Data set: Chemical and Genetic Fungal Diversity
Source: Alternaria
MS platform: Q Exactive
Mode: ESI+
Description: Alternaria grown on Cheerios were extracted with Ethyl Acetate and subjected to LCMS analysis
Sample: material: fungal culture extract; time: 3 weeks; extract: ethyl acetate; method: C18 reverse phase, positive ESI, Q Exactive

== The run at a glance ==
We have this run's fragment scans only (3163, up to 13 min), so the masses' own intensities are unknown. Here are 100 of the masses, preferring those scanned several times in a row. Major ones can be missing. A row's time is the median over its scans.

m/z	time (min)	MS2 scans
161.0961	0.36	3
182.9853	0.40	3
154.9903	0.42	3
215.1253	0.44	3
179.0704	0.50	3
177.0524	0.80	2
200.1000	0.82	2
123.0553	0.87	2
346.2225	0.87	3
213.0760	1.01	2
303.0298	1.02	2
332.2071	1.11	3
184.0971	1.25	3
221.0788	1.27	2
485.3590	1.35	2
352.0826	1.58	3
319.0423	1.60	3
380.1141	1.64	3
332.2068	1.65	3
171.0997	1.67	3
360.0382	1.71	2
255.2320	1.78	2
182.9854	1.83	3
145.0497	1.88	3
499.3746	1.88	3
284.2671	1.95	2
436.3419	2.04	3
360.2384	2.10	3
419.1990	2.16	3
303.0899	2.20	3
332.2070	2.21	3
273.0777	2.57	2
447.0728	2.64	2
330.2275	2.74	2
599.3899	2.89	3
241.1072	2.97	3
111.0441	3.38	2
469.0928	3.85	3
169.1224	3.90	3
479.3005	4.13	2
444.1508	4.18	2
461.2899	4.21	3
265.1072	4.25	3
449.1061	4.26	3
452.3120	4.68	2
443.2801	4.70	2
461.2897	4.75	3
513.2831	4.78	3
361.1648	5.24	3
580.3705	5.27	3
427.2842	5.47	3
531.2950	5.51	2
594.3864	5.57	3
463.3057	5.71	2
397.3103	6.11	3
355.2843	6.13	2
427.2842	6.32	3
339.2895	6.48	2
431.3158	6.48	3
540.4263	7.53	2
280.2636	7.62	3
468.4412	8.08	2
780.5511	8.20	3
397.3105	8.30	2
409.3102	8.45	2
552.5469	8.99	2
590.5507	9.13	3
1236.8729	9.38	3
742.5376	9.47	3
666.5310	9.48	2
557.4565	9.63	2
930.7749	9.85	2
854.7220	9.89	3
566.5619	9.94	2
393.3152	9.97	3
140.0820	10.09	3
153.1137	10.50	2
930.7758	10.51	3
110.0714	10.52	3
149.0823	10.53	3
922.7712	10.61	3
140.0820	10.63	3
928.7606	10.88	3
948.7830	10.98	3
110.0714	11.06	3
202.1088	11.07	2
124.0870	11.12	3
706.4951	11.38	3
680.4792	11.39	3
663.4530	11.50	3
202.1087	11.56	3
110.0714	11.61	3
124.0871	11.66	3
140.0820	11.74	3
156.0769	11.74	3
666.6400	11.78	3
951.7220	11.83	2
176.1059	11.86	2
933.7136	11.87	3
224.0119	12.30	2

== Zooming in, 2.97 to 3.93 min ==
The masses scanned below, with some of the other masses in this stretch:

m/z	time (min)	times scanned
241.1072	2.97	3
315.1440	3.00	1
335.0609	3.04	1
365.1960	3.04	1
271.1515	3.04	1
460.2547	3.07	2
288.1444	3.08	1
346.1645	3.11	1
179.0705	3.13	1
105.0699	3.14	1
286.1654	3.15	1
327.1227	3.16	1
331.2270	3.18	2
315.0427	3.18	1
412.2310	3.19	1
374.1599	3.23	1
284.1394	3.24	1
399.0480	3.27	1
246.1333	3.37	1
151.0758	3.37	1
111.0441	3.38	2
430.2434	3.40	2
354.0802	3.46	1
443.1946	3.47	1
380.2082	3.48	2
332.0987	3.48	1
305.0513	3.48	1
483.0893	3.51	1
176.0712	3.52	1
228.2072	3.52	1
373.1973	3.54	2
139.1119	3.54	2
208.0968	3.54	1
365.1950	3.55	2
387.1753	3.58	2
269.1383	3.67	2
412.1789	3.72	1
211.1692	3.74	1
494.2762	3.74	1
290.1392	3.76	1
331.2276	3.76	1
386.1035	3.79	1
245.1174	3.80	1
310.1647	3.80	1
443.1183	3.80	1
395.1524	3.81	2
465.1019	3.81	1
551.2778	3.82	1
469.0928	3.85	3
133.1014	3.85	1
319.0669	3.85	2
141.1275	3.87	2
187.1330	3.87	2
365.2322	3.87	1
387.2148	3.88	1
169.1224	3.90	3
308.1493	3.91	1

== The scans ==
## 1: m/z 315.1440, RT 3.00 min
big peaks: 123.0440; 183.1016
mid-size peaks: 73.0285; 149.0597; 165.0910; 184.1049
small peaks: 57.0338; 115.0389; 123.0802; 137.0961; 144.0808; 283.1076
Neutral losses: C5H8O4 to 183.1016. Ion formula probably C15H23O7+.
Chance of each structure for C15H22O7 [M+H]+: 0.11 CC(CCc1ccc(O)cc1O)OC1OCC(O)C(O)C1O | 0.03 CC1=CC(=O)OC2CC(OC3OCC(O)C(O)C3O)CCC12 | 0.86 other

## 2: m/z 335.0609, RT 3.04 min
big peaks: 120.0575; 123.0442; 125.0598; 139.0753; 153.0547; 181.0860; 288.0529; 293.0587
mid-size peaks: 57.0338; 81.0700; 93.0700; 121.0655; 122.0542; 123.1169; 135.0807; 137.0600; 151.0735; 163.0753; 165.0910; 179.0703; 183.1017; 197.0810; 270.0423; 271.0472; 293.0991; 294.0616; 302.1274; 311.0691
Fragments with one fitting formula: 125.0598 C7H9O2+, 123.1169 C9H15+, 123.0442 C7H7O2+, 93.0700 C7H9+, 57.0338 C3H5O+. Formula candidates: C12H15O11+ 0.86. Top candidate: [M+H]+ of C12H14O11. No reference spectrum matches.

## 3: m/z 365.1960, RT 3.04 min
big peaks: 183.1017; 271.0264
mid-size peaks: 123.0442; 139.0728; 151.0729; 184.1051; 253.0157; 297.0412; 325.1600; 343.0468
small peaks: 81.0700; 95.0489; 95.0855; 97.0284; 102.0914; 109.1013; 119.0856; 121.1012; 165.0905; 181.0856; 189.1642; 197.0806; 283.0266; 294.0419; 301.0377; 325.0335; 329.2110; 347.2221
Ion formula probably C20H29O6+.

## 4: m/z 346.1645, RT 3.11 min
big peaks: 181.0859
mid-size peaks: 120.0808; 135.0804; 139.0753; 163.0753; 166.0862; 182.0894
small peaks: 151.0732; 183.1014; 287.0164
Ion C19H24NO5+, likely [M+H]+ of C19H23NO5; structure open. Class: Carboxylic acids and derivatives.

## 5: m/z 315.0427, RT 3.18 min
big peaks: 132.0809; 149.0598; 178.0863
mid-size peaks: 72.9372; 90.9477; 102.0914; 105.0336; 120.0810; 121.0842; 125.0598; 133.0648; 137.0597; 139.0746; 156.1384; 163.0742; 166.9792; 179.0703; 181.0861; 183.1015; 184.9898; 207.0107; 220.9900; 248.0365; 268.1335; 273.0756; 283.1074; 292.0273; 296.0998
Reads as calcium adduct ion (CaC11H16N2O4Cl+).

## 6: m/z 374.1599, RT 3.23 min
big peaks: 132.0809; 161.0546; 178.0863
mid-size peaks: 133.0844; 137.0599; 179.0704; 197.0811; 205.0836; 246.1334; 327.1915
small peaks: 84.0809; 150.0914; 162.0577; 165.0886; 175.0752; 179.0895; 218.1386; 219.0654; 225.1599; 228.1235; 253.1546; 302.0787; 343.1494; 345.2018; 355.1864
Ion formula probably C20H24NO6+.

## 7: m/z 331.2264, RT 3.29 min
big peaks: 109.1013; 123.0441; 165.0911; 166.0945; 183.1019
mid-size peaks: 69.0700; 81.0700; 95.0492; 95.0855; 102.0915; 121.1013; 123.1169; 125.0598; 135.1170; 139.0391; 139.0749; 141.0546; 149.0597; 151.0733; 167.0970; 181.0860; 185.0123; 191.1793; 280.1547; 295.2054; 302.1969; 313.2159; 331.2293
Neutral losses: H2O to 313.2159, 2 H2O to 295.2054. Ion formula probably C21H31O3+.
Chance of each structure for C21H30O3 [M+H]+: 0.14 CC(C)=CCCC(C)=C(O)CCC(C)=CCc1cc(O)ccc1O | 0.06 Turricolol E, CC(C)=CCCC(=CCCC(C)=CCc1cc(O)ccc1O)CO | 0.80 other

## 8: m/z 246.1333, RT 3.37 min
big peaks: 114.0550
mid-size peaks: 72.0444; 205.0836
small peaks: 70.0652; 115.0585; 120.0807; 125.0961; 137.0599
Ion C11H20NO5+, likely [M+H]+ of C11H19NO5; structure open.

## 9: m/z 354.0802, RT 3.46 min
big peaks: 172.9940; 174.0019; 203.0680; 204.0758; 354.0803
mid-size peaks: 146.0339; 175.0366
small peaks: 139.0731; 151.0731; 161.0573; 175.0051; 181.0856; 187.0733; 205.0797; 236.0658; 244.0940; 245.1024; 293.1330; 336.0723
Formula candidates: C14H21NNaO4S2+ 0.10. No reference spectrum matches.

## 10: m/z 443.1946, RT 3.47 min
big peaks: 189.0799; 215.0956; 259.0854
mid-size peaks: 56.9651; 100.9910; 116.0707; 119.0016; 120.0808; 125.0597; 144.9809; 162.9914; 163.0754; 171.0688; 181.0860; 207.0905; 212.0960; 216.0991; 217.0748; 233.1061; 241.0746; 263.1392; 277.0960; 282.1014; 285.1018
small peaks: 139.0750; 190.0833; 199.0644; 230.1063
Reads as calcium adduct ion (CaC18H33N3O7+).

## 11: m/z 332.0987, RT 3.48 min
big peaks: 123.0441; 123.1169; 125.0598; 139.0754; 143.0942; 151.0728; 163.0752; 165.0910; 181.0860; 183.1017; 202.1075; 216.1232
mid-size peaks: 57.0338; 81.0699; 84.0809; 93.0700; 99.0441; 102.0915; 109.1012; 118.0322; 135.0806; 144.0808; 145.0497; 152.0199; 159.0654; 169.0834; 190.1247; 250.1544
Fragments with one fitting formula: 125.0598 C7H9O2+, 123.1169 C9H15+, 123.0441 C7H7O2+, 81.0699 C6H9+, 57.0338 C3H5O+. Formula candidates: C14H22NO4S2+ 0.19. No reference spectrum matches.

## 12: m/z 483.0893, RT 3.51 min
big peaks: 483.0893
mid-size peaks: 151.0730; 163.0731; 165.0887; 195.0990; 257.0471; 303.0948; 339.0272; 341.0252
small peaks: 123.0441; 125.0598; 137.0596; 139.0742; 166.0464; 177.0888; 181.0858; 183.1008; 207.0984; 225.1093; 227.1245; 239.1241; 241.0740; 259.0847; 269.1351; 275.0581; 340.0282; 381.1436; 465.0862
Fragments with one fitting formula: 125.0598 C7H9O2+, 123.0441 C7H7O2+. No formula scored well. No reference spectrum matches.

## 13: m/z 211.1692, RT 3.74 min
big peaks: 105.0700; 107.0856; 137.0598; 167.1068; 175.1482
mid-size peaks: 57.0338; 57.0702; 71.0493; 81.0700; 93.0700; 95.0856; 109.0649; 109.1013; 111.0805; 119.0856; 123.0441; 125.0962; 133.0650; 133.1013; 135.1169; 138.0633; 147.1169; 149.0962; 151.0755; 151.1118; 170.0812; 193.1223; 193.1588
Neutral losses: H2O to 193.1588, 2 H2O to 175.1482. Ion C13H23O2+, likely [M+H]+ of C13H22O2; structure open.

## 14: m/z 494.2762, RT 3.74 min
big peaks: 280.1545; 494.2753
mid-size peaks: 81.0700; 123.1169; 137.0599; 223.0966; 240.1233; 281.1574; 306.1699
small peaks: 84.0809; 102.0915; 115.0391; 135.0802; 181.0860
Fragments with one fitting formula: 137.0599 C8H9O2+, 123.1169 C9H15+, 81.0700 C6H9+. Formula candidates: C26H40NO8+ 0.16. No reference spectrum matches.

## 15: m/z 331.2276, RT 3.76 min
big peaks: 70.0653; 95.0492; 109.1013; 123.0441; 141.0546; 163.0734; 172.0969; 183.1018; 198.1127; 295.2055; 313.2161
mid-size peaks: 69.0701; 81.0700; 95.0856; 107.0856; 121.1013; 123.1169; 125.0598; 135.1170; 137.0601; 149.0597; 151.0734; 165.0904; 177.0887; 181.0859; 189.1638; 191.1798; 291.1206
Neutral losses: H2O to 313.2161, 2 H2O to 295.2055. Fragments with one fitting formula: 141.0546 C7H9O3+, 123.0441 C7H7O2+, 109.1013 C8H13+, 95.0492 C6H7O+, 70.0653 C4H8N+. No formula scored well. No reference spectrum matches.

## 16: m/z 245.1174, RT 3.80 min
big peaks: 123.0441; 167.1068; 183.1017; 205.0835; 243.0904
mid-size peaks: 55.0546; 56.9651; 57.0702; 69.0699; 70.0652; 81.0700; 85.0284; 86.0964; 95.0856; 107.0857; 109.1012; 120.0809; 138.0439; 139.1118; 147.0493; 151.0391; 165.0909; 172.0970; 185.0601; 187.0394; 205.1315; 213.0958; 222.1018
Fragments with one fitting formula: 167.1068 C10H15O2+, 123.0441 C7H7O2+, 120.0809 C8H10N+, 70.0652 C4H8N+, 69.0699 C5H9+. No formula scored well. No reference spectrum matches.

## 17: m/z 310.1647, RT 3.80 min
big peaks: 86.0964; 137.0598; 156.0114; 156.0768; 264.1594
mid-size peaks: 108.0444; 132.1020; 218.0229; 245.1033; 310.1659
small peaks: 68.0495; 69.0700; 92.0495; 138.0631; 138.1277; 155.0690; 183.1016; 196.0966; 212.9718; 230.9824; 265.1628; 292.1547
Neutral losses: CH2O2 to 264.1594. Ion formula probably C16H24NO5+.

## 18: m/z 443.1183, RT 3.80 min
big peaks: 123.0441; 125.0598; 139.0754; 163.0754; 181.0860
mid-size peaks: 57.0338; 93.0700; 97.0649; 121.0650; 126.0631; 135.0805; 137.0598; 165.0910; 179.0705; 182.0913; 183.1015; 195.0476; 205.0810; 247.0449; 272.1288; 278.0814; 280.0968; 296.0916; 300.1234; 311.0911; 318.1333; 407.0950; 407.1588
Fragments with one fitting formula: 139.0754 C8H11O2+, 137.0598 C8H9O2+, 125.0598 C7H9O2+, 123.0441 C7H7O2+, 57.0338 C3H5O+. No formula scored well. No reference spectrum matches.

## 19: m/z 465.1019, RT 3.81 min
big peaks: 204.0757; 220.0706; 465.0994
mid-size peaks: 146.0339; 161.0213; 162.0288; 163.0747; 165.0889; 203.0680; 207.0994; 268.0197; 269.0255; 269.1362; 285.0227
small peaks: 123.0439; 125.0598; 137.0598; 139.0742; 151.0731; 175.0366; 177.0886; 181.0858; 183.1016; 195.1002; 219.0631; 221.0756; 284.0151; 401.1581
Fragments with one fitting formula: 137.0598 C8H9O2+, 125.0598 C7H9O2+, 123.0439 C7H7O2+. No formula scored well. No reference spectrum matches.

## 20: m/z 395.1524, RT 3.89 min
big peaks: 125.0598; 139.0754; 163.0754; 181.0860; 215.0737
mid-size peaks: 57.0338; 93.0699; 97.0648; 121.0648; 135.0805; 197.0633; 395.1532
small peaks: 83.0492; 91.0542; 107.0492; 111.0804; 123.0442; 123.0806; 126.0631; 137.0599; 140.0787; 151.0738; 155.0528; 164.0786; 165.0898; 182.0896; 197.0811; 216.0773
Fragments with one fitting formula: 139.0754 C8H11O2+, 125.0598 C7H9O2+, 121.0648 C8H9O+, 93.0699 C7H9+, 57.0338 C3H5O+. Formula candidates: C20H27O6S+ 0.76. Top candidate: [M+H]+ of C20H26O6S. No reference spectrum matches.

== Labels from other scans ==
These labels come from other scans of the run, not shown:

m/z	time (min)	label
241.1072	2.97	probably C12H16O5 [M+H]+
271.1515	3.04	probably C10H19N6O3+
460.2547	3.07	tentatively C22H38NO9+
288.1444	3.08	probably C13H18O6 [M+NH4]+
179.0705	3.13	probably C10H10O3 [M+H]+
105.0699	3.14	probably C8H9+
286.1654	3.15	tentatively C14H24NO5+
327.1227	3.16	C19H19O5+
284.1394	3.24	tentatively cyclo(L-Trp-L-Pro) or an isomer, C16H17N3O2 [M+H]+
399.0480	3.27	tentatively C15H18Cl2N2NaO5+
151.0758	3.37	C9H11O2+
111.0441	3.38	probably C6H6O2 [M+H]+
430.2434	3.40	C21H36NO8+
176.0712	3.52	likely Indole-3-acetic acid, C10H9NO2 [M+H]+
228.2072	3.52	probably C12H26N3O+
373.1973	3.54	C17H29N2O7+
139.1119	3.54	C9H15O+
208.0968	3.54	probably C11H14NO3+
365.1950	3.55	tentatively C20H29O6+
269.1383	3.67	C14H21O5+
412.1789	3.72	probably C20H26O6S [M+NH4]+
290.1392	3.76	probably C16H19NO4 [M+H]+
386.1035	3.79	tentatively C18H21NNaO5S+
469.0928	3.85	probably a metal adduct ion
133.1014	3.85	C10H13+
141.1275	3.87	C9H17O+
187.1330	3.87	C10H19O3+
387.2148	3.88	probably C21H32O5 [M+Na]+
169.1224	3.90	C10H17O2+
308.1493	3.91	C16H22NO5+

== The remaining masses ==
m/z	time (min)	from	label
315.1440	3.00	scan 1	tentatively C15H23O7+
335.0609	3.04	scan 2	not assigned
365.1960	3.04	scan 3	tentatively C20H29O6+
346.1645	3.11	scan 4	probably C19H23NO5 [M+H]+
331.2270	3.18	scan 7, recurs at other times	tentatively C21H31O3+ (perhaps background, or a peak's tail)
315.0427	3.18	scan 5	probably a calcium adduct ion
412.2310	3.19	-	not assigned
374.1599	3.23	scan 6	tentatively C20H24NO6+
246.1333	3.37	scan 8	probably C11H19NO5 [M+H]+
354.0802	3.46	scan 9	not assigned
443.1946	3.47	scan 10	probably a calcium adduct ion
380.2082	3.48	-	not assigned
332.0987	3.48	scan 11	not assigned
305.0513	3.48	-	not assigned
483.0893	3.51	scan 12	not assigned
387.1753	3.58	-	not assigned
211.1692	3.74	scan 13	probably C13H22O2 [M+H]+
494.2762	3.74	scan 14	not assigned
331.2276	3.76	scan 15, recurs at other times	not assigned (perhaps background, or a peak's tail)
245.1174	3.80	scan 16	not assigned
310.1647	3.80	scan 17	tentatively C16H24NO5+
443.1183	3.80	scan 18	not assigned
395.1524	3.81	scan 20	not assigned
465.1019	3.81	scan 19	not assigned
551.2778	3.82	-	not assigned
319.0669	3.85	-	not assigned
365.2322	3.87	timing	probably [M+H]+ of the molecule that gives 387.2148 (C21H32O5)

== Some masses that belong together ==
- At 3.88 min, 2 masses probably come from one molecule, C21H32O5: 387.2148 [M+Na]+ and 365.2322 [M+H]+.